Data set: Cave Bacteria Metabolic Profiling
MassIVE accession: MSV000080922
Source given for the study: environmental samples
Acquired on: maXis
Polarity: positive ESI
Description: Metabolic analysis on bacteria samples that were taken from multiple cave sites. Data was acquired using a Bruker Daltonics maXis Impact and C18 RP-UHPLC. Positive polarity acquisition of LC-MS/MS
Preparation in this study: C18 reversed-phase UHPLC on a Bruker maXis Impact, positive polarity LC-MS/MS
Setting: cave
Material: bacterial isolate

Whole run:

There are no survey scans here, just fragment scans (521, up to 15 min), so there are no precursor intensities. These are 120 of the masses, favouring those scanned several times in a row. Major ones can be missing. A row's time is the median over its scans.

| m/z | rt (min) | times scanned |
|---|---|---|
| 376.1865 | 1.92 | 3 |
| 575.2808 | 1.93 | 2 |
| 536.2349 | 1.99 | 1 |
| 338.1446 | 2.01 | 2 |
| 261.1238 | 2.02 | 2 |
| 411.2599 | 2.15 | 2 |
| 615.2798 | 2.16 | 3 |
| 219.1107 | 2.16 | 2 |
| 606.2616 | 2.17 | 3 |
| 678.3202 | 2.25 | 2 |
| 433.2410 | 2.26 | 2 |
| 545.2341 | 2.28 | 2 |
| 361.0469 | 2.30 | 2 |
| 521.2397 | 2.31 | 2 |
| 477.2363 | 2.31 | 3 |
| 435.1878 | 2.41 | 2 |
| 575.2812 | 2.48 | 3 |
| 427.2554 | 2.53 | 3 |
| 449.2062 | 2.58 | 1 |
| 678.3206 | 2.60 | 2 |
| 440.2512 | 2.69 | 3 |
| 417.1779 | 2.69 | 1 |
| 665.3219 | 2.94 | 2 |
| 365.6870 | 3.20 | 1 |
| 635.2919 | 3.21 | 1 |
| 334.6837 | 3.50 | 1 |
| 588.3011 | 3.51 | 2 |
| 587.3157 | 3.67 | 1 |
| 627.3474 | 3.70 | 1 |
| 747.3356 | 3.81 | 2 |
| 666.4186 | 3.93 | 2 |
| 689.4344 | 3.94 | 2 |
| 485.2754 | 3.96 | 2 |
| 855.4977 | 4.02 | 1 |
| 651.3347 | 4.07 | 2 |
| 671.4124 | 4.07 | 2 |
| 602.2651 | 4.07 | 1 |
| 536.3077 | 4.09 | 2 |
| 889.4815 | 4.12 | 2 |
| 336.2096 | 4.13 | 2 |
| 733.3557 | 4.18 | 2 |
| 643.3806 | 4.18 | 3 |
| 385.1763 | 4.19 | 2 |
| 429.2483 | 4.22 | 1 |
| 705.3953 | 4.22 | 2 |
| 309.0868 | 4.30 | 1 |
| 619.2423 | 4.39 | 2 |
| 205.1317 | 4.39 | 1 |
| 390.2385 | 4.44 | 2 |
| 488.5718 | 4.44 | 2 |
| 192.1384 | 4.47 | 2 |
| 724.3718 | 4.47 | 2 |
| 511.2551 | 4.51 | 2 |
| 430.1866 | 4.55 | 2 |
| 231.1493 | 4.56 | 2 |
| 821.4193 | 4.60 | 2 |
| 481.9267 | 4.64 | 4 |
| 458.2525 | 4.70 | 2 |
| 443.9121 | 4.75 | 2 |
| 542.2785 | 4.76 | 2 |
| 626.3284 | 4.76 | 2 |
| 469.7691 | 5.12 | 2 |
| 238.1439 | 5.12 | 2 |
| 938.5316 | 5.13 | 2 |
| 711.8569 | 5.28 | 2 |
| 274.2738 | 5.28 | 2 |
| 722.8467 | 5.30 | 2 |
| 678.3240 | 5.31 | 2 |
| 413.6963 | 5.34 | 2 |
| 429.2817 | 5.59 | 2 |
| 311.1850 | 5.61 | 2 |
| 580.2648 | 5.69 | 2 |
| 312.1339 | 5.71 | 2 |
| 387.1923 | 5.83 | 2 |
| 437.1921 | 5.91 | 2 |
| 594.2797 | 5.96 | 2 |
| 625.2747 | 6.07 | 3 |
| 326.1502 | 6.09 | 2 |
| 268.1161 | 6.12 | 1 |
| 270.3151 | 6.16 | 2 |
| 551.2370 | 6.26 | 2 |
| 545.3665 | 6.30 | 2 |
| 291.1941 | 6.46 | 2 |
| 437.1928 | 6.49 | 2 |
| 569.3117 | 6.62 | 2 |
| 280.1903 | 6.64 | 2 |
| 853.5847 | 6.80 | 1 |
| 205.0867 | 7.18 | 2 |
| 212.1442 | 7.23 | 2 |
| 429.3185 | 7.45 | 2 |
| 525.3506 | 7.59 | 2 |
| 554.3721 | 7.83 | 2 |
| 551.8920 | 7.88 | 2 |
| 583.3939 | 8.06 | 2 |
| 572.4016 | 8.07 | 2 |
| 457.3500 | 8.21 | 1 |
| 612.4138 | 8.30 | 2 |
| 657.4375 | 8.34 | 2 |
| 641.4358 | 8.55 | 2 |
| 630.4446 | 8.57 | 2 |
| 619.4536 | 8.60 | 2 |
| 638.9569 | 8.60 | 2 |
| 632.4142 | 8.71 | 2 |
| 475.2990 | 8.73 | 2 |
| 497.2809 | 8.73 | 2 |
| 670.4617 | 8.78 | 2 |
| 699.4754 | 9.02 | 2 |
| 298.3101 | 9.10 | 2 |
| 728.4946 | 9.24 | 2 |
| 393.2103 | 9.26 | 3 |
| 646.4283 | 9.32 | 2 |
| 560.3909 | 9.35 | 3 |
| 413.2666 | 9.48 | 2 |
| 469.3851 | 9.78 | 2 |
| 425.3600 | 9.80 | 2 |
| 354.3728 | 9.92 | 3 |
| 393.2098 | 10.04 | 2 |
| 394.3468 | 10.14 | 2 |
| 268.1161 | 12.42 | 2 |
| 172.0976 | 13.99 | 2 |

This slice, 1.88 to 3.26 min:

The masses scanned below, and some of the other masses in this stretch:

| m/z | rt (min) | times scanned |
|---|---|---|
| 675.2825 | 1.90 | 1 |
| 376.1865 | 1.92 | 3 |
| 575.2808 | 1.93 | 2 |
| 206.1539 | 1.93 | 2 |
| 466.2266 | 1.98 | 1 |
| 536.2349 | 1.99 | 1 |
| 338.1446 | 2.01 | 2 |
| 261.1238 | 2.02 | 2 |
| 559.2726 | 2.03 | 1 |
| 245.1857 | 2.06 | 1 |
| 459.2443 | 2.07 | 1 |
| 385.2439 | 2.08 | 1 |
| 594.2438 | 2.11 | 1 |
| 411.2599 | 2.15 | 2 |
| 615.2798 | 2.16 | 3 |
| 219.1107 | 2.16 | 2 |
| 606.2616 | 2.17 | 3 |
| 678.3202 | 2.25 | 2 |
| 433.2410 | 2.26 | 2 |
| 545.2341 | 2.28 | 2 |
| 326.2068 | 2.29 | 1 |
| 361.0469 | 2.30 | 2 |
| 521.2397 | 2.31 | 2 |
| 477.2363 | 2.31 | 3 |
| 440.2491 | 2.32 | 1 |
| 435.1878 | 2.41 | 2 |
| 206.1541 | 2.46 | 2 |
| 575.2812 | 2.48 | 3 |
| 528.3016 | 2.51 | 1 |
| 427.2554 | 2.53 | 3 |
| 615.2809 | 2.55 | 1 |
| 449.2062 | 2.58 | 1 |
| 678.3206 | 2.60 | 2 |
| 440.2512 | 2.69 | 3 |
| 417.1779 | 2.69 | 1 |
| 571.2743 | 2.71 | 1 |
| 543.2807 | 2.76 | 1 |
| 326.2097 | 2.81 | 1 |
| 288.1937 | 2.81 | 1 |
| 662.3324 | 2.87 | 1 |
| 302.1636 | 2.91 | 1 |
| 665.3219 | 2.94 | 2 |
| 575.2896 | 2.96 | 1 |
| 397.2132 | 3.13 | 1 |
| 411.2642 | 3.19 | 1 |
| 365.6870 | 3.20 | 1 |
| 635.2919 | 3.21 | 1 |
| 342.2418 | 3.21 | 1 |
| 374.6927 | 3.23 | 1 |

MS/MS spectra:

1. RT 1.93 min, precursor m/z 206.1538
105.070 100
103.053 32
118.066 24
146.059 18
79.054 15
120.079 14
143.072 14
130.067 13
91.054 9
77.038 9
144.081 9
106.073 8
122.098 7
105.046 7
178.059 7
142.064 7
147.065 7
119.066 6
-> Likely formula C13H19NO ([M+H]+, ion C13H20NO+). (p = 0.80).
Peak formulas, by exact mass:
144.081 C10H10N+
122.098 C8H12N+ (loss of C5H8O)
120.079 C8H10N+ (loss of C5H10O)
118.066 C8H8N+ (loss of C5H12O)
105.070 C8H9+
103.053 C8H7+
91.054 C7H7+
79.054 C6H7+
77.038 C6H5+

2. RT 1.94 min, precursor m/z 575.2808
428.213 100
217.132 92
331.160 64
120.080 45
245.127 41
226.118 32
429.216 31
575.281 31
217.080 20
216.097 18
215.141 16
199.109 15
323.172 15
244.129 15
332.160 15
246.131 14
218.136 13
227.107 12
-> Likely NC(=O)CCC(NC(=O)C1CCCN1C(=O)C1CCCN1C(=O)C(N)Cc1ccccc1)C(=O)NC(CO)C(=O)O or a close isomer (C27H38N6O8, [M+H]+). (p = 0.75). Class: Polypeptides.
Peak formulas, by exact mass:
575.281 precursor
244.129 C10H18N3O4+
226.118 C10H16N3O3+
199.109 C9H15N2O3+
120.080 C8H10N+

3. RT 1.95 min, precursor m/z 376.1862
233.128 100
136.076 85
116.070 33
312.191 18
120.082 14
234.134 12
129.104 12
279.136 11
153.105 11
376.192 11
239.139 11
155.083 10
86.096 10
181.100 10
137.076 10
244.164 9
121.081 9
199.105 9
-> Ion formula probably C19H26N3O5+. (p = 0.58).
Chance of each structure for C19H25N3O5 [M+H]+:
Tyr-Pro-Pro, NC(Cc1ccc(O)cc1)C(=O)N1CCCC1C(=O)N1CCCC1C(=O)O 20%
Pro-Tyr-Pro, O=C(NC(Cc1ccc(O)cc1)C(=O)N1CCCC1C(=O)O)C1CCCN1 14%
none of these 66%
Peak formulas, by exact mass:
279.136 C14H19N2O4+ (loss of C5H7NO)
244.164 C11H22N3O3+
239.139 C12H19N2O3+
233.128 C13H17N2O2+
181.100 C14H13+
155.083 C7H11N2O2+
136.076 C8H10NO+
129.104 C6H13N2O+
120.082 C8H10N+
116.070 C5H10NO2+
86.096 C5H12N+

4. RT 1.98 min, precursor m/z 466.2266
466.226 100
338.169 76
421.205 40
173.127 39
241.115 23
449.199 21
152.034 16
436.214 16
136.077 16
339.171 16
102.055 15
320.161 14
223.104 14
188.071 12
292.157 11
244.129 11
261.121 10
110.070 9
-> Likely formula C19H33N5O7 ([M+Na]+, ion C19H33N5NaO7+). A better scan would help confirm this. (p = 0.73).
Peak formulas, by exact mass:
466.226 precursor
449.199 C19H30N4NaO7+ (loss of NH3)
436.214 C18H31N5NaO6+ (loss of CH2O)
421.205 C18H30N4NaO6+ (loss of CH3NO)
188.071 C11H10NO2+
173.127 C8H17N2O2+
152.034 C7H6NO3+
136.077 C8H10NO+
102.055 C4H8NO2+

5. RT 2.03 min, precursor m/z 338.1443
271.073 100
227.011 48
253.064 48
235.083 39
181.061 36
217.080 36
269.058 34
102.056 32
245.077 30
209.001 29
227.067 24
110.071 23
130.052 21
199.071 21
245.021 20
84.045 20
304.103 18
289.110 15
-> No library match. No confident formula. Low-mass fragments fit 102.056 C4H8NO2+, 84.045 C4H6NO+.

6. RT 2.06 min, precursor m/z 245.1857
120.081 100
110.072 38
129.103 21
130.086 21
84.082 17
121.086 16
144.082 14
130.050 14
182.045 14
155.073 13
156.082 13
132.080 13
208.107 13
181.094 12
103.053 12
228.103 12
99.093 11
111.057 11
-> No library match. Tentative formulas, best first: C12H25N2O3+, score 0.23. Low-mass fragments fit 99.093 C5H11N2+, 84.082 C5H10N+.

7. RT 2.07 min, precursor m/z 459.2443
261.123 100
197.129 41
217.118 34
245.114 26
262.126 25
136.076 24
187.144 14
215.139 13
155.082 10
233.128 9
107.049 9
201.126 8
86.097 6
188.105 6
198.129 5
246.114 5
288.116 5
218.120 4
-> Likely formula C20H34N4O8 ([M+H]+, ion C20H35N4O8+). (p = 0.91). Class: Polypeptides. A better scan would help confirm this.
Chance of each structure for C20H34N4O8 [M+H]+:
CCC(C)C(NC(=O)C(N)CCC(=O)O)C(=O)N1CCCC1C(=O)NC(C(=O)O)C(C)O (in silico) 8%
CC(C)CC(NC(=O)C(N)CCC(=O)O)C(=O)N1CCCC1C(=O)NC(C(=O)O)C(C)O (in silico) 5%
none of these 87%
Peak formulas, by exact mass:
288.116 C11H18N3O6+
245.114 C10H17N2O5+
233.128 C13H17N2O2+
217.118 C9H17N2O4+
215.139 C10H19N2O3+
198.129 C14H16N+
197.129 C10H17N2O2+
187.144 C9H19N2O2+
155.082 C7H11N2O2+
136.076 C8H10NO+
107.049 C7H7O+
86.097 C5H12N+

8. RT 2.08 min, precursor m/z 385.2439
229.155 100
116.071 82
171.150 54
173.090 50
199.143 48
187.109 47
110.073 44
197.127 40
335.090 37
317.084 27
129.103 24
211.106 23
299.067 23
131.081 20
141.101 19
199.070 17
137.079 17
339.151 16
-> Likely formula C18H32N4O5 ([M+H]+, ion C18H33N4O5+). A better scan would help confirm this. (p = 0.93).
Chance of each structure for C18H32N4O5 [M+H]+:
CC(C)CC(NC(=O)C1CCCN1C(=O)C(N)C(C)C)C(=O)NCC(=O)O (in silico) 15%
CCC(C)C(NC(=O)C1CCCN1C(=O)C(N)C(C)C)C(=O)NCC(=O)O (in silico) 4%
none of these 81%
Peak formulas, by exact mass:
229.155 C11H21N2O3+
199.143 C10H19N2O2+
199.070 C8H11N2O4+
197.127 C10H17N2O2+
187.109 C8H15N2O3+
173.090 C7H13N2O3+
171.150 C9H19N2O+
141.101 C7H13N2O+
131.081 C5H11N2O2+
129.103 C6H13N2O+
116.071 C5H10NO2+

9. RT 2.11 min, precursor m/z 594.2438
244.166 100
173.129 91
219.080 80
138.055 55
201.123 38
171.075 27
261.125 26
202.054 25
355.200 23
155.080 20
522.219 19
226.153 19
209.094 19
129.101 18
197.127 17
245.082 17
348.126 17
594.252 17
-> Likely formula C23H39N5O11S ([M+H]+, ion C23H40N5O11S+). A better scan would help confirm this. (p = 0.84).
Peak formulas, by exact mass:
244.166 C11H22N3O3+
201.123 C9H17N2O3+
173.129 C8H17N2O2+
138.055 C7H8NO2+

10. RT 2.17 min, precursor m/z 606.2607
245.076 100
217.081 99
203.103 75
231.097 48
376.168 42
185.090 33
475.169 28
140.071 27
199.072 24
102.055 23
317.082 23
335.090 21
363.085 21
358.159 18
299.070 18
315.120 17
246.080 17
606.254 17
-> Likely formula C24H39N5O13 ([M+H]+, ion C24H40N5O13+). (p = 0.89).
Peak formulas, by exact mass:
363.085 C9H19N2O13+
335.090 C8H19N2O12+
245.076 C9H13N2O6+
231.097 C9H15N2O5+
217.081 C8H13N2O5+
203.103 C8H15N2O4+
199.072 C8H11N2O4+
140.071 C7H10NO2+
102.055 C4H8NO2+

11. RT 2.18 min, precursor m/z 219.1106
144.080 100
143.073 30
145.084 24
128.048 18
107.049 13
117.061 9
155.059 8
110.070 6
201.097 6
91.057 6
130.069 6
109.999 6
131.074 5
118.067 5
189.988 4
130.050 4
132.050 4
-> Ion formula probably C12H15N2O2+. A better scan would help confirm this. (p = 0.81).
Chance of each structure for C12H14N2O2 [M+H]+:
COC(=O)NCCc1c[nH]c2ccccc12 10%
N-hydroxy-N-[2-(1H-indol-3-yl)ethyl]acetamide, CC(=O)N(O)CCc1c[nH]c2ccccc12 3%
none of these 87%
Peak formulas, by exact mass:
155.059 C10H7N2+
144.080 C10H10N+ (loss of C2H5NO2)
128.048 C9H6N+ (loss of C3H9NO2)
118.067 C8H8N+
107.049 C7H7O+

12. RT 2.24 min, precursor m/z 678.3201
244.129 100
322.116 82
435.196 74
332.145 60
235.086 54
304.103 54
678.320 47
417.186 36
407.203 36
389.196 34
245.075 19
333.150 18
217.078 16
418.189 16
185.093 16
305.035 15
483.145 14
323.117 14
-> Ion formula probably C29H44N9O10+. (p = 0.51).
Peak formulas, by exact mass:
678.320 precursor
483.145 C18H23N6O10+
235.086 C15H11N2O+
185.093 C8H13N2O3+

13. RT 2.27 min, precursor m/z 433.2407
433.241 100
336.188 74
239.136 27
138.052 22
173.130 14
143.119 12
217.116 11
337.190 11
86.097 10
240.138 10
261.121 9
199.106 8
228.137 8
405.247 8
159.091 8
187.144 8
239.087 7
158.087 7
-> Likely formula C20H34N4O5 ([M+Na]+, ion C20H34N4NaO5+). A better scan would help confirm this. (p = 0.79).
Chance of each structure for C20H34N4O5 [M+Na]+:
CC(C)C(N)C(=O)NC(C(=O)N1CCCC1C(=O)N1CCCC1C(=O)O)C(C)C 16%
none of these 84%
Peak formulas, by exact mass:
433.241 precursor
405.247 C19H34N4NaO4+ (loss of CO)
239.087 C10H16NaO5+
187.144 C9H19N2O2+
143.119 C7H15N2O+
86.097 C5H12N+

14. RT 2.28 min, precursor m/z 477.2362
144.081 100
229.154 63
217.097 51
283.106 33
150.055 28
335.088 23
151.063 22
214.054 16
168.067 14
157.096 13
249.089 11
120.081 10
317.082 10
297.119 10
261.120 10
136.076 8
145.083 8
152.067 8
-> Likely formula C20H36N4O7S ([M+H]+, ion C20H37N4O7S+). A better scan would help confirm this. (p = 0.86).
Chance of each structure for C20H36N4O7S [M+H]+:
CCC(C)C(NC(=O)C1CCCN1C(=O)C(CCS(C)=O)NC(=O)C(N)C(C)O)C(=O)O (in silico) 7%
CC(C)CC(NC(=O)C1CCCN1C(=O)C(CCS(C)=O)NC(=O)C(N)C(C)O)C(=O)O (in silico) 3%
none of these 90%
Peak formulas, by exact mass:
335.088 C12H19N2O7S+
317.082 C12H17N2O6S+
229.154 C11H21N2O3+
217.097 C12H13N2O2+
214.054 C9H12NO3S+
168.067 C8H10NO3+
157.096 C7H13N2O2+
150.055 C8H8NO2+
144.081 C10H10N+
136.076 C8H10NO+
120.081 C8H10N+

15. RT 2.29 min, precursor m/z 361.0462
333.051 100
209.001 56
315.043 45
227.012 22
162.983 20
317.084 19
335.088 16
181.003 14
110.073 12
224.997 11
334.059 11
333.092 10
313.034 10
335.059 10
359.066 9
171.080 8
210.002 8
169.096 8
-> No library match. Tentative formulas, best first: C11H13N4O8S+, score 0.13. Neutral losses: CO to 333.051, CH2O2 to 315.043.

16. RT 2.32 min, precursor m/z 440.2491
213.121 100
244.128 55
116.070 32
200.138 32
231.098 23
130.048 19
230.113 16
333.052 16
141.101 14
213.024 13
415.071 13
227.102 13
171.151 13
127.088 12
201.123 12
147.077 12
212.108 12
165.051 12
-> Likely formula C20H33N5O6 ([M+H]+, ion C20H34N5O6+). A better scan would help confirm this. (p = 0.92).
Peak formulas, by exact mass:
244.128 C10H18N3O4+
231.098 C9H15N2O5+
230.113 C9H16N3O4+
227.102 C10H15N2O4+
213.121 C5H17N4O5+
213.024 C6H5N4O5+
212.108 C14H14NO+
201.123 C9H17N2O3+
200.138 C9H18N3O2+
171.151 C9H19N2O+
165.051 C4H9N2O5+
147.077 C5H11N2O3+
141.101 C7H13N2O+
127.088 C6H11N2O+
116.070 C5H10NO2+

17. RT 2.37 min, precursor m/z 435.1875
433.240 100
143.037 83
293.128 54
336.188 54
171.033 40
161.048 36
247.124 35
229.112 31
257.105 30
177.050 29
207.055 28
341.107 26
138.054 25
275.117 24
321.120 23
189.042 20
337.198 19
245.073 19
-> Ion formula probably C20H27N4O7+. This ion alone may not settle the call. (p = 0.61).
Peak formulas, by exact mass:
341.107 C13H17N4O7+ (loss of C7H10)
336.188 C17H26N3O4+ (loss of C3HNO3)
321.120 C14H17N4O5+
293.128 C18H17N2O2+
247.124 C17H15N2+
229.112 C5H17N4O6+
207.055 C13H7N2O+
177.050 C5H9N2O5+

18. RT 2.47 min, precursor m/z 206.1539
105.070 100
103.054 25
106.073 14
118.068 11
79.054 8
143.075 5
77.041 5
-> The ion is C13H20NO+. A better scan would help confirm this. (p = 0.94).
Peak formulas, by exact mass:
105.070 C8H9+
103.054 C8H7+
79.054 C6H7+

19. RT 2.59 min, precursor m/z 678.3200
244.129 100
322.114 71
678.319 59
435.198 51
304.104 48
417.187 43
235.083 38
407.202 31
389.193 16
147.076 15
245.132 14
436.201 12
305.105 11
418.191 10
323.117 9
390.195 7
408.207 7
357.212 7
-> Ion formula probably C29H44N9O10+. (p = 0.61).
Peak formulas, by exact mass:
678.319 precursor
147.076 C5H11N2O3+

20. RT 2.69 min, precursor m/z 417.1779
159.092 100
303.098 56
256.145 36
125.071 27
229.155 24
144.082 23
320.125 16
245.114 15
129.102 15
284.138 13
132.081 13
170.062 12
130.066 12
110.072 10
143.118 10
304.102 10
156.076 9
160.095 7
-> Likely O=C(O)CC(NC(=O)C(Cc1c[nH]c2ccccc12)NC(=O)C1CCCN1)C(=O)O or a close isomer (C20H24N4O6, [M+H]+). (p = 0.74).
Peak formulas, by exact mass:
320.125 C15H18N3O5+ (loss of C5H7NO)
303.098 C15H15N2O5+
284.138 C16H18N3O2+
256.145 C15H18N3O+
245.114 C10H17N2O5+
170.062 C11H8NO+
159.092 C10H11N2+
156.076 C6H10N3O2+
144.082 C10H10N+
143.118 C7H15N2O+
132.081 C9H10N+
130.066 C9H8N+
129.102 C6H13N2O+
125.071 C6H9N2O+
110.072 C5H8N3+

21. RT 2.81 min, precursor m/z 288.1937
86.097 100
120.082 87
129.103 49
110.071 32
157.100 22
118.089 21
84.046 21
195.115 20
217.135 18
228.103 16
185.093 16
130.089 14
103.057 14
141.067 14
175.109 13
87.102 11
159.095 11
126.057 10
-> Likely formula C13H25N3O4 ([M+H]+, ion C13H26N3O4+). A better scan would help confirm this. (p = 0.84).
Chance of each structure for C13H25N3O4 [M+H]+:
Ile-Gly-Val, CCC(C)C(N)C(=O)NCC(=O)NC(C(=O)O)C(C)C 11%
none of these 89%
Peak formulas, by exact mass:
217.135 C13H17N2O+
195.115 C10H15N2O2+
185.093 C8H13N2O3+
175.109 C7H15N2O3+
157.100 C12H13+
141.067 C6H9N2O2+
129.103 C6H13N2O+
120.082 C8H10N+
110.071 C5H8N3+
86.097 C5H12N+
84.046 C4H6NO+

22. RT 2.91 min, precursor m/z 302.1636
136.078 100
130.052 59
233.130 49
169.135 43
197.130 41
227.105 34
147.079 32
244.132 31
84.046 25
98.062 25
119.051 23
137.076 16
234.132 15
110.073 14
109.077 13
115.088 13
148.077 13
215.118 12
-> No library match. No confident formula. Low-mass fragments fit 115.088 C5H11N2O+, 109.077 C6H9N2+, 84.046 C4H6NO+.

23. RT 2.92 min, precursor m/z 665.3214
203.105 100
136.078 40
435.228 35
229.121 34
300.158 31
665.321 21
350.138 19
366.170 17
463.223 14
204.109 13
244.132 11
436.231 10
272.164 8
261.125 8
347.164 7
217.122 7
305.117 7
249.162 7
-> Likely formula C30H44N6O11 ([M+H]+, ion C30H45N6O11+). (p = 0.78).
Peak formulas, by exact mass:
665.321 precursor
136.078 C8H10NO+

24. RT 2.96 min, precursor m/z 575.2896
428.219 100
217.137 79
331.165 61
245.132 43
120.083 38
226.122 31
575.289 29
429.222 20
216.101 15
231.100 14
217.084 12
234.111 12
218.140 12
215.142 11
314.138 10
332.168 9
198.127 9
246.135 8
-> Tentatively NC(=O)CCC(NC(=O)C1CCCN1C(=O)C1CCCN1C(=O)C(N)Cc1ccccc1)C(=O)NC(CO)C(=O)O or a related isomer (C27H38N6O8, [M+H]+). A better scan would help confirm this. (p = 0.68).
Peak formulas, by exact mass:
575.289 precursor
245.132 C19H17+
234.111 C13H16NO3+
226.122 C15H16NO+
216.101 C13H14NO2+
215.142 C15H19O+
198.127 C14H16N+
120.083 C8H10N+

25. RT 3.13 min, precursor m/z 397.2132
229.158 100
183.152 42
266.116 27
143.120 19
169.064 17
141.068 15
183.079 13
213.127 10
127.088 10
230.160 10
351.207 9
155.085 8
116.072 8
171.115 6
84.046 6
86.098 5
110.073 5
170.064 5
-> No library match. No confident formula. Low-mass fragments fit 127.088 C6H11N2O+, 116.072 C5H10NO2+, 86.098 C5H12N+, 84.046 C4H6NO+.

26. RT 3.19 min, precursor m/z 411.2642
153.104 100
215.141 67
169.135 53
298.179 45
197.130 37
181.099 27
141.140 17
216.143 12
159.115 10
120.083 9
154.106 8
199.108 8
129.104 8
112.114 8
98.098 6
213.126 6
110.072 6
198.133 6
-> Ion formula probably C20H35N4O5+. (p = 0.77).
Peak formulas, by exact mass:
199.108 C9H15N2O3+
181.099 C9H13N2O2+
169.135 C9H17N2O+
159.115 C12H15+
153.104 C8H13N2O+
141.140 C8H17N2+
129.104 C6H13N2O+
120.083 C8H10N+
112.114 C7H14N+
110.072 C5H8N3+
98.098 C6H12N+

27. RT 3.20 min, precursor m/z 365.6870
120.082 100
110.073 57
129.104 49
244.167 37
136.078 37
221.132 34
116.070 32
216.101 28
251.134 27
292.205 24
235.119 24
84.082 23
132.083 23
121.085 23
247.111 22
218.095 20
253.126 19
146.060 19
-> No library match. No confident formula. Low-mass fragments fit 116.070 C5H10NO2+, 84.082 C5H10N+.

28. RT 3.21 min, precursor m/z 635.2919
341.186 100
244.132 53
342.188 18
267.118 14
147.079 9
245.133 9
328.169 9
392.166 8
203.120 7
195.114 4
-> Likely formula C29H42N6O8S ([M+H]+, ion C29H43N6O8S+). (p = 0.78).
Chance of each structure for C29H42N6O8S [M+H]+:
CS(=O)CCC(N)C(=O)NC(Cc1ccccc1)C(=O)N1CCCC1C(=O)N1CCCC1C(=O)NC(CCC(N)=O)C(=O)O (in silico) 10%
none of these 90%

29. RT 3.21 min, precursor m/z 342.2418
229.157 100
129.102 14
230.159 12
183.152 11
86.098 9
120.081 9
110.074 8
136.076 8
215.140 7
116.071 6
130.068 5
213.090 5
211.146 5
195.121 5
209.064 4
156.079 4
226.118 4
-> Tentatively diprotin A, CCC(C)C(N)C(=O)N1CCCC1C(=O)NC(C(=O)O)C(C)CC or a related isomer (C17H31N3O4, [M+H]+). A better scan would help confirm this. (p = 0.54).
Chance of each structure for C17H31N3O4 [M+H]+:
diprotin A, CCC(C)C(N)C(=O)N1CCCC1C(=O)NC(C(=O)O)C(C)CC 26%
CCC(C)C(N)C(=O)N1CCC(C(=O)NC(C(=O)O)C(C)C)CC1 5%
Ile-Pro-Leu, CCC(C)C(N)C(=O)N1CCCC1C(=O)NC(CC(C)C)C(=O)O 3%
CC(C)CC(N)C(=O)N1CCC(C(=O)NC(C(=O)O)C(C)C)CC1 3%
CCC(C)C(N)C(=O)N1CCCC1C(=O)NC(C(=O)OC)C(C)C (in silico) 3%
none of these 60%
Peak formulas, by exact mass:
226.118 C10H16N3O3+
215.140 C10H19N2O3+
211.146 C11H19N2O2+
136.076 C8H10NO+
129.102 C6H13N2O+
120.081 C8H10N+
116.071 C5H10NO2+
86.098 C5H12N+

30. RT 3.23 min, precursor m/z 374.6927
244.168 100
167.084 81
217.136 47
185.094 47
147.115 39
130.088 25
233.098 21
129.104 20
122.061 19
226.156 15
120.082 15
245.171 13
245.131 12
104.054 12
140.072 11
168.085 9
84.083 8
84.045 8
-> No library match. No confident formula. Low-mass fragments fit 140.072 C7H10NO2+, 84.083 C5H10N+, 84.045 C4H6NO+.

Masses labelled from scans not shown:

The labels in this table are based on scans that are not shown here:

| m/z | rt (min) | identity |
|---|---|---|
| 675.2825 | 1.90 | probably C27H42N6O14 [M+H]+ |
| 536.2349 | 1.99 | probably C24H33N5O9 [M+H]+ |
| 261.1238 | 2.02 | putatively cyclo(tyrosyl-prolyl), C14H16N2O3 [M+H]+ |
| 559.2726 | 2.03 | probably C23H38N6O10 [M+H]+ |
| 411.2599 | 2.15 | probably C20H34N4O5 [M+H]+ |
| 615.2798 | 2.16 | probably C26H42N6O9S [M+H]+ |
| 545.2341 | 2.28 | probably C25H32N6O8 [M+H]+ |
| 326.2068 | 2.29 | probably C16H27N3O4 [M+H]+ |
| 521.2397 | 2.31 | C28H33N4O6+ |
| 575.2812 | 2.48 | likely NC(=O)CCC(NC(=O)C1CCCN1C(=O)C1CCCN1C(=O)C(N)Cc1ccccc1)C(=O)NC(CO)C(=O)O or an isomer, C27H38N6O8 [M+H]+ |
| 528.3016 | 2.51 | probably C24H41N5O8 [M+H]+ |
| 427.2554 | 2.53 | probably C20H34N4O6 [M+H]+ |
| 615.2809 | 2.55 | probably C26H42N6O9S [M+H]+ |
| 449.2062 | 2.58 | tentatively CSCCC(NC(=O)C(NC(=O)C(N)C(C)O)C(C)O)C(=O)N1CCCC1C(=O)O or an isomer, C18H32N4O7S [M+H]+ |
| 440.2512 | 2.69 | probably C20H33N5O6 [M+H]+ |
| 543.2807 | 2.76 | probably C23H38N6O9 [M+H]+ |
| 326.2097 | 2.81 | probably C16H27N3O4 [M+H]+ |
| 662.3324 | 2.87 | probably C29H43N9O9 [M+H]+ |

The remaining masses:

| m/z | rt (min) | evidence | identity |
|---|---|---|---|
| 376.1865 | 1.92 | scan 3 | tentatively C19H26N3O5+ |
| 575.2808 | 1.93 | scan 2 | likely NC(=O)CCC(NC(=O)C1CCCN1C(=O)C1CCCN1C(=O)C(N)Cc1ccccc1)C(=O)NC(CO)C(=O)O or an isomer, C27H38N6O8 [M+H]+ |
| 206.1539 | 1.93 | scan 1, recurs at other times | probably C13H19NO [M+H]+ (perhaps background, or a peak's tail) |
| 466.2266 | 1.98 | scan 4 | probably C19H33N5O7 [M+Na]+ |
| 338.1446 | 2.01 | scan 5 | not assigned |
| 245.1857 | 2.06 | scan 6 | not assigned |
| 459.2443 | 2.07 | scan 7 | probably C20H34N4O8 [M+H]+ |
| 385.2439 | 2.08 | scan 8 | probably C18H32N4O5 [M+H]+ |
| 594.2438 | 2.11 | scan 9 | probably C23H39N5O11S [M+H]+ |
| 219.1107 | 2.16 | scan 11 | tentatively C12H15N2O2+ |
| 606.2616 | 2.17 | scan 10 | probably C24H39N5O13 [M+H]+ |
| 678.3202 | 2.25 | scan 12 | tentatively C29H44N9O10+ |
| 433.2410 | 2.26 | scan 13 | probably C20H34N4O5 [M+Na]+ |
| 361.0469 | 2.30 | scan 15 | not assigned |
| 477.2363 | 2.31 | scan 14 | probably C20H36N4O7S [M+H]+ |
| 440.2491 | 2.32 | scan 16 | probably C20H33N5O6 [M+H]+ |
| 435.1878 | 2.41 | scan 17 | tentatively C20H27N4O7+ |
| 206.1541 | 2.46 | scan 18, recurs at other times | probably C13H20NO+ (perhaps background, or a peak's tail) |
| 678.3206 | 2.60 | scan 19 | tentatively C29H44N9O10+ |
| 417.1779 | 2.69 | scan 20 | likely O=C(O)CC(NC(=O)C(Cc1c[nH]c2ccccc12)NC(=O)C1CCCN1)C(=O)O or an isomer, C20H24N4O6 [M+H]+ |
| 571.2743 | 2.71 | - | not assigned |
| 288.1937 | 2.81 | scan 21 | probably C13H25N3O4 [M+H]+ |
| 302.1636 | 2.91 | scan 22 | not assigned |
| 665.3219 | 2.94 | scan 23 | probably C30H44N6O11 [M+H]+ |
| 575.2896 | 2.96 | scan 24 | tentatively NC(=O)CCC(NC(=O)C1CCCN1C(=O)C1CCCN1C(=O)C(N)Cc1ccccc1)C(=O)NC(CO)C(=O)O or an isomer, C27H38N6O8 [M+H]+ |
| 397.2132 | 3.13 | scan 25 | not assigned |
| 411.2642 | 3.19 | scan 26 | tentatively C20H35N4O5+ |
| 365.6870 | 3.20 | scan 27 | not assigned |
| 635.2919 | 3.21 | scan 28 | probably C29H42N6O8S [M+H]+ |
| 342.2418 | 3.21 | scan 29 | tentatively diprotin A or an isomer, C17H31N3O4 [M+H]+ |
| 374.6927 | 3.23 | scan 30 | not assigned |